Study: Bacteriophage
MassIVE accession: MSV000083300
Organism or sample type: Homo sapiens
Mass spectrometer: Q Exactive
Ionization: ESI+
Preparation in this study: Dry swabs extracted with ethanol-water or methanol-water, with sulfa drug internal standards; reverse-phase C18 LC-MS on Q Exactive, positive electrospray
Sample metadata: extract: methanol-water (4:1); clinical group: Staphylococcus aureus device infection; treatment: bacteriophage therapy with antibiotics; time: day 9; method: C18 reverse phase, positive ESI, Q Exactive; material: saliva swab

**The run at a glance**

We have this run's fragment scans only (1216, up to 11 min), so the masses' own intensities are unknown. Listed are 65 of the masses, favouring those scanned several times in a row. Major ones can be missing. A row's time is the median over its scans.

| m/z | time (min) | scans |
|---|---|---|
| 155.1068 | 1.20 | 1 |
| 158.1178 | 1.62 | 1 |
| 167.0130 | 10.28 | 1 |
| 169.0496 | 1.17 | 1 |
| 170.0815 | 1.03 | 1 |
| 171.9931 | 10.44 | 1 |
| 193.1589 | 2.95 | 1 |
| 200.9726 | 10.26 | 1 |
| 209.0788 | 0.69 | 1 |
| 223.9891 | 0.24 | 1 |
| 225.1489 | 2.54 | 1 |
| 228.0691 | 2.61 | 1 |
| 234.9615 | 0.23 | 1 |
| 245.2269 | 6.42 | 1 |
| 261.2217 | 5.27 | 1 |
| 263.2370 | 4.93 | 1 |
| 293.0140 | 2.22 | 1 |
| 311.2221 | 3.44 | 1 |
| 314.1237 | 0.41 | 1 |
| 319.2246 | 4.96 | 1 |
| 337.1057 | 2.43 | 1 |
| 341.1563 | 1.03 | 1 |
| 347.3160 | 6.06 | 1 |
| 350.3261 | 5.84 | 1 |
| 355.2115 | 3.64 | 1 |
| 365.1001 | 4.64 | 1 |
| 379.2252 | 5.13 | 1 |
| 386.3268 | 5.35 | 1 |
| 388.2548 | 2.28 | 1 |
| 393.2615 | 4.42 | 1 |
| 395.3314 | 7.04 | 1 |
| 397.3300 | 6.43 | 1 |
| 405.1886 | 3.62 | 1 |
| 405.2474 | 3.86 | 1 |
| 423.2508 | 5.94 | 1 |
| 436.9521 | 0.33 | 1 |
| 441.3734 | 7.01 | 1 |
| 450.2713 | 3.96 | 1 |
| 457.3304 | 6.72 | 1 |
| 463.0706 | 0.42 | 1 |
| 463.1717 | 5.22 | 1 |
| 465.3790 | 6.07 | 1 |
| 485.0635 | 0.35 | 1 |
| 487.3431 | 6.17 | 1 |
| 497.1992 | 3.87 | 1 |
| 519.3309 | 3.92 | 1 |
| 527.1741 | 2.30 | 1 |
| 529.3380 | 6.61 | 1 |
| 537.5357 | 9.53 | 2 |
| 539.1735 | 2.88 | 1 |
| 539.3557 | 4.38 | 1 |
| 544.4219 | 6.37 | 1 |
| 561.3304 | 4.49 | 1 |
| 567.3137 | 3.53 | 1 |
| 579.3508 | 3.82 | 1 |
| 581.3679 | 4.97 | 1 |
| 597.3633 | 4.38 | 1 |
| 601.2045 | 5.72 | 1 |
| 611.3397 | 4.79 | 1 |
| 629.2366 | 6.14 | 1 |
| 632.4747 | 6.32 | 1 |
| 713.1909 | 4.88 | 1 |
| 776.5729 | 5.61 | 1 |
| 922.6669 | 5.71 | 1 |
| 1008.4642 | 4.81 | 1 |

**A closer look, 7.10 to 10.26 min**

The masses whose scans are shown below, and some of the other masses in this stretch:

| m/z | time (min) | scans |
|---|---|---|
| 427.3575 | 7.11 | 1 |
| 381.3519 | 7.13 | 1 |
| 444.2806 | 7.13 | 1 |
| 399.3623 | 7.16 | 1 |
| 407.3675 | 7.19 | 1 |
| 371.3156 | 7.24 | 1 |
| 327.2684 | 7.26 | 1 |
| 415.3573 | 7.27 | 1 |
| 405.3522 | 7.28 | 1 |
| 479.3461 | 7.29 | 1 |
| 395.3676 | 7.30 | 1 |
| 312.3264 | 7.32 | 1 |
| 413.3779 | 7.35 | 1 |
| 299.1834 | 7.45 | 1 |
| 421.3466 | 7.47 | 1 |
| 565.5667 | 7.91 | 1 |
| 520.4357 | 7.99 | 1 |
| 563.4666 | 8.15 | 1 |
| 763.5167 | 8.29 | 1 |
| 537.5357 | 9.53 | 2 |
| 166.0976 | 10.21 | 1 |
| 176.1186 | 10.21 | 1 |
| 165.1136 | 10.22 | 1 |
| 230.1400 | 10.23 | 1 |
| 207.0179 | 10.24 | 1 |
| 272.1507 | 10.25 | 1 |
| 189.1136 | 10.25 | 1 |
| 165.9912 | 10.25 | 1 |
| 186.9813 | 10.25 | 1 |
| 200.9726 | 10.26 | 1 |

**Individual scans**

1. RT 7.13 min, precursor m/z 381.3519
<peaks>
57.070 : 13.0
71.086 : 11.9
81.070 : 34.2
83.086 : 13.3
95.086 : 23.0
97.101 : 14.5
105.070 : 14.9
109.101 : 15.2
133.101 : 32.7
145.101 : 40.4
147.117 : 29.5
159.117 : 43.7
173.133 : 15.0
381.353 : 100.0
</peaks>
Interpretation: The ion is C28H45+. Confidence 0.97. Class: Steroids and steroid derivatives.
Peaks: 381.353: precursor | 173.133: C13H17+ | 159.117: C12H15+ | 147.117: C11H15+ | 145.101: C11H13+ | 133.101: C10H13+ | 109.101: C8H13+ | 105.070: C8H9+ | 97.101: C7H13+ | 95.086: C7H11+ | 83.086: C6H11+ | 81.070: C6H9+ | 71.086: C5H11+ | 57.070: C4H9+

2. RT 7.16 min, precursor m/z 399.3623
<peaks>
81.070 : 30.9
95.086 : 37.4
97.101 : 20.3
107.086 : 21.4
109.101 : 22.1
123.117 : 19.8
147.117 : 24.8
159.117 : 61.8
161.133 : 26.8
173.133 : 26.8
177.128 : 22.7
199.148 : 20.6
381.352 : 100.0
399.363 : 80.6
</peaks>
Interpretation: The ion is C28H47O+. Confidence 1.00. Class: Steroids and steroid derivatives.
Peaks: 399.363: precursor | 381.352: C28H45+ | 199.148: C15H19+ | 177.128: C12H17O+ | 173.133: C13H17+ | 161.133: C12H17+ | 159.117: C12H15+ | 147.117: C11H15+ | 123.117: C9H15+ | 109.101: C8H13+ | 107.086: C8H11+ | 97.101: C7H13+ | 95.086: C7H11+ | 81.070: C6H9+

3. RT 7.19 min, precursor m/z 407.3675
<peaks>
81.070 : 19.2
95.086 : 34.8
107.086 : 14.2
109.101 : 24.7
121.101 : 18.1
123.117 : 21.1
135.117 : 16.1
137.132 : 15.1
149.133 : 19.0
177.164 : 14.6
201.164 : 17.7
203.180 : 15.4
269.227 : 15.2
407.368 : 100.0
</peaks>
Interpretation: The ion is C30H47+. Confidence 0.97.
Peaks: 407.368: precursor | 269.227: C20H29+ | 203.180: C15H23+ | 201.164: C15H21+ | 177.164: C13H21+ | 149.133: C11H17+ | 137.132: C10H17+ | 135.117: C10H15+ | 123.117: C9H15+ | 121.101: C9H13+ | 109.101: C8H13+ | 107.086: C8H11+ | 95.086: C7H11+ | 81.070: C6H9+

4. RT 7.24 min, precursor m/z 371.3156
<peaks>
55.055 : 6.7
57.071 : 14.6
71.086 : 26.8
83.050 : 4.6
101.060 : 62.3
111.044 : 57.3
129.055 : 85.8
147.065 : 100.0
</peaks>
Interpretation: [M+H]+ of Di(2-ethylhexyl) adipate (C22H42O4); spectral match. CCCCC(CC)COC(=O)CCCCC(=O)OCC(CC)CCCC. Class: Fatty Acyls.
Peaks: 147.065: C6H11O4+ | 129.055: C6H9O3+ | 111.044: C6H7O2+ | 101.060: C5H9O2+ | 83.050: C5H7O+ | 71.086: C5H11+ | 57.071: C4H9+ | 55.055: C4H7+

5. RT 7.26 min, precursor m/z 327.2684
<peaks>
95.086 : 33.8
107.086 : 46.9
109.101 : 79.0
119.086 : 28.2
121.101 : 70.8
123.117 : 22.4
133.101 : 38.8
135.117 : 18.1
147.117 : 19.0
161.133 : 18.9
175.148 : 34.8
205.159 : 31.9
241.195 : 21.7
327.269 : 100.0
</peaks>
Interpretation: The ion is C23H35O+. Confidence 0.99.
Peaks: 327.269: precursor | 241.195: C18H25+ | 205.159: C14H21O+ | 175.148: C13H19+ | 161.133: C12H17+ | 147.117: C11H15+ | 135.117: C10H15+ | 133.101: C10H13+ | 123.117: C9H15+ | 121.101: C9H13+ | 119.086: C9H11+ | 109.101: C8H13+ | 107.086: C8H11+ | 95.086: C7H11+

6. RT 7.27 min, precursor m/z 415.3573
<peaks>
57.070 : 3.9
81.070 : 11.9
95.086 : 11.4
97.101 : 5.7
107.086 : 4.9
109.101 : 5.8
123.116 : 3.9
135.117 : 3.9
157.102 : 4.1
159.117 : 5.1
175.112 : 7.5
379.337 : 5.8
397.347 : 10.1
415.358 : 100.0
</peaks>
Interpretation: C28H47O2+; most likely C28H46O2 as [M+H]+. No structure assigned. Confidence 0.84. Class: Steroids and steroid derivatives.
Candidates for C28H46O2 [M+H]+, with the chance of each: 0.12 7-Ketocampesterol, CC(C)C(C)CCC(C)C1CCC2C3C(=O)C=C4CC(O)CCC4(C)C3CCC12C | 0.10 CC(C)C(C)CCC(C)C1CCC2C3C(C=O)=C4CC(O)CCC4(C)C3CCC12C | 0.04 5a-Campestan-3,6-dion, CC(C)C(C)CCC(C)C1CCC2C3CC(=O)C4CC(=O)CCC4(C)C3CCC12C | 0.04 CCC(CCCC1CCC2C3C(=O)C=C4CC(O)CCC4(C)C3CCC12C)C(C)C | 0.03 CC(CCCC(C)(C)C)C1CCC2C3C(=O)C=C4CC(O)CCC4(C)C3CCC12C | 0.67 not listed
Peaks: 415.358: precursor | 397.347: C28H45O+ | 379.337: C28H43+ | 175.112: C12H15O+ | 159.117: C12H15+ | 157.102: C12H13+ | 135.117: C10H15+ | 123.116: C9H15+ | 109.101: C8H13+ | 107.086: C8H11+ | 97.101: C7H13+ | 95.086: C7H11+ | 81.070: C6H9+ | 57.070: C4H9+

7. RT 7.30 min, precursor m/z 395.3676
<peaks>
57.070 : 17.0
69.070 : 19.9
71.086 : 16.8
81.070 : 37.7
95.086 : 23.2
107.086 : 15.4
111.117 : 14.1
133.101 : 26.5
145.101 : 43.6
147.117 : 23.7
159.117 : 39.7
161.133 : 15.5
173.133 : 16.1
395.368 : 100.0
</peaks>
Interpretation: The ion is C29H47+. Confidence 0.99. Class: Steroids and steroid derivatives.
Peaks: 395.368: precursor | 173.133: C13H17+ | 161.133: C12H17+ | 159.117: C12H15+ | 147.117: C11H15+ | 145.101: C11H13+ | 133.101: C10H13+ | 111.117: C8H15+ | 107.086: C8H11+ | 95.086: C7H11+ | 81.070: C6H9+ | 71.086: C5H11+ | 69.070: C5H9+ | 57.070: C4H9+

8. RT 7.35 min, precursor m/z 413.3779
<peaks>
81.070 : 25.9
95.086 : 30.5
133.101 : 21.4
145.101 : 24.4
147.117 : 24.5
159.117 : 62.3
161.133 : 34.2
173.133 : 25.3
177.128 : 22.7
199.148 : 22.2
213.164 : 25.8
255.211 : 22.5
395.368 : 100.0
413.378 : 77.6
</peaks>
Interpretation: Level 3: related to the [M+H-H2O]+ ion of 7alpha-Hydroxycholesterol, CC(C)CCCC(C)C1CCC2C3C(O)C=C4CC(O)CCC4(C)C3CCC12C, with +C2H4 (+28.0313 Da). Ion formula C29H49O+.
Peaks: 413.378: precursor | 395.368: C29H47+ | 255.211: C19H27+ | 213.164: C16H21+ | 199.148: C15H19+ | 177.128: C12H17O+ | 173.133: C13H17+ | 161.133: C12H17+ | 159.117: C12H15+ | 147.117: C11H15+ | 145.101: C11H13+ | 133.101: C10H13+ | 95.086: C7H11+ | 81.070: C6H9+

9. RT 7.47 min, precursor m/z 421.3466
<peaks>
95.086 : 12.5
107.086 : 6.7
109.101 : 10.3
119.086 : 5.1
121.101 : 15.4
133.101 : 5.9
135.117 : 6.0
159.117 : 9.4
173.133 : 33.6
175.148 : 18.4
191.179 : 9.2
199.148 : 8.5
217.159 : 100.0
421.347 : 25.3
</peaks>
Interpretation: The ion is C30H45O+. Confidence 0.98.
Peaks: 421.347: precursor | 217.159: C15H21O+ | 199.148: C15H19+ | 191.179: C14H23+ | 175.148: C13H19+ | 173.133: C13H17+ | 159.117: C12H15+ | 135.117: C10H15+ | 133.101: C10H13+ | 121.101: C9H13+ | 119.086: C9H11+ | 109.101: C8H13+ | 107.086: C8H11+ | 95.086: C7H11+

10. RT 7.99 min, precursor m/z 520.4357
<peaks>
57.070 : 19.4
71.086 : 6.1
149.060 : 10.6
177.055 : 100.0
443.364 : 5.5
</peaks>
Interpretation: C32H58NO4+; most likely C32H54O4 as [M+NH4]+. No structure assigned. Confidence 0.99.
Peaks: 177.055: C10H9O3+ | 149.060: C9H9O2+ | 71.086: C5H11+ | 57.070: C4H9+

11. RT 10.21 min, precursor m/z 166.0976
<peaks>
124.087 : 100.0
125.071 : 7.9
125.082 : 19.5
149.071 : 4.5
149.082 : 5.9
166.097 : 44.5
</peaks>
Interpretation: C8H12N3O+; most likely C8H11N3O as [M+H]+. No structure assigned. Confidence 0.88.
Candidates for C8H11N3O [M+H]+, with the chance of each: 0.09 N-(2,5-dimethylpyrimidin-4-yl)acetamide, CC(=O)Nc1nc(C)ncc1C (in silico) | 0.04 CC(=O)Nc1cnc(C)nc1C (in silico) | 0.04 CC(=O)Nc1nc(C)cnc1C (in silico) | 0.83 not listed
Peaks: 166.097: precursor | 149.071: C8H9N2O+ | 125.071: C6H9N2O+ | 124.087: C6H10N3+

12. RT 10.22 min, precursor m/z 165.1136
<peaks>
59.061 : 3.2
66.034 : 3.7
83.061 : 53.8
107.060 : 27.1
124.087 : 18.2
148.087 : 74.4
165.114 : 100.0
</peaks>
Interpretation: The ion is C8H13N4+. Confidence 1.00.
Peaks: 165.114: precursor | 148.087: C8H10N3+ | 124.087: C6H10N3+ | 107.060: C6H7N2+ | 83.061: C4H7N2+ | 66.034: C4H4N+ | 59.061: C2H7N2+

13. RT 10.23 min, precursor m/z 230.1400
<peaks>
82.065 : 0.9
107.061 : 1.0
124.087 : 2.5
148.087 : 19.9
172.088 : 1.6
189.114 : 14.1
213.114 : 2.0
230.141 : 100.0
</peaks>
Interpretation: The ion is C12H16N5+. Confidence 1.00. Class: Diazines.
Peaks: 230.141: precursor | 213.114: C12H13N4+ | 189.114: C10H13N4+ | 172.088: C10H10N3+ | 148.087: C8H10N3+ | 124.087: C6H10N3+ | 107.061: C6H7N2+ | 82.065: C5H8N+

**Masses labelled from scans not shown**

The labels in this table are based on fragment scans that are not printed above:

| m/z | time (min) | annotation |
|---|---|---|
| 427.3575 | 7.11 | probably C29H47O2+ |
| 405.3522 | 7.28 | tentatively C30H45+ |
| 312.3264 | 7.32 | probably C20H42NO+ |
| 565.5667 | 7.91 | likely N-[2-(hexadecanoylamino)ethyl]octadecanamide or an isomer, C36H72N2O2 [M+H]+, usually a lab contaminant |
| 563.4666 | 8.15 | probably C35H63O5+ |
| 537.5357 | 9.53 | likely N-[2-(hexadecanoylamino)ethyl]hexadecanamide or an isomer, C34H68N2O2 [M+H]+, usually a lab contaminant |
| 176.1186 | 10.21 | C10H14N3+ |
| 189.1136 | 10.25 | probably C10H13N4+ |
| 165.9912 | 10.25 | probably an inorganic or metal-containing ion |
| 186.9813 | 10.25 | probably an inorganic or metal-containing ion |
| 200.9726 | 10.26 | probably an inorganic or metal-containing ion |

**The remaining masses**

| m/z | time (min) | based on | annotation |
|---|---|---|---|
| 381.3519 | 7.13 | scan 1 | C28H45+ |
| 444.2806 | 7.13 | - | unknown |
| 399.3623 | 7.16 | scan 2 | C28H47O+ |
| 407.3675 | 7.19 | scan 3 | C30H47+ |
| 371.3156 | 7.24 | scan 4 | putatively Di(2-ethylhexyl) adipate, C22H42O4 [M+H]+, usually a lab contaminant |
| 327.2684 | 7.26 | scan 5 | C23H35O+ |
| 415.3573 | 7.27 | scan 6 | probably C28H46O2 [M+H]+ |
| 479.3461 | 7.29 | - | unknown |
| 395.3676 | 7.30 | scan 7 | C29H47+ |
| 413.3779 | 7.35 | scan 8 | C29H49O+ |
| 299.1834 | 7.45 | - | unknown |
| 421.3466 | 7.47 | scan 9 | C30H45O+ |
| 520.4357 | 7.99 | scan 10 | probably C32H54O4 [M+NH4]+ |
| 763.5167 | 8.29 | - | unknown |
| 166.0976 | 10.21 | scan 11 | probably C8H11N3O [M+H]+ |
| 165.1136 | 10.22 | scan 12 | C8H13N4+ |
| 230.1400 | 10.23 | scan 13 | C12H16N5+ |
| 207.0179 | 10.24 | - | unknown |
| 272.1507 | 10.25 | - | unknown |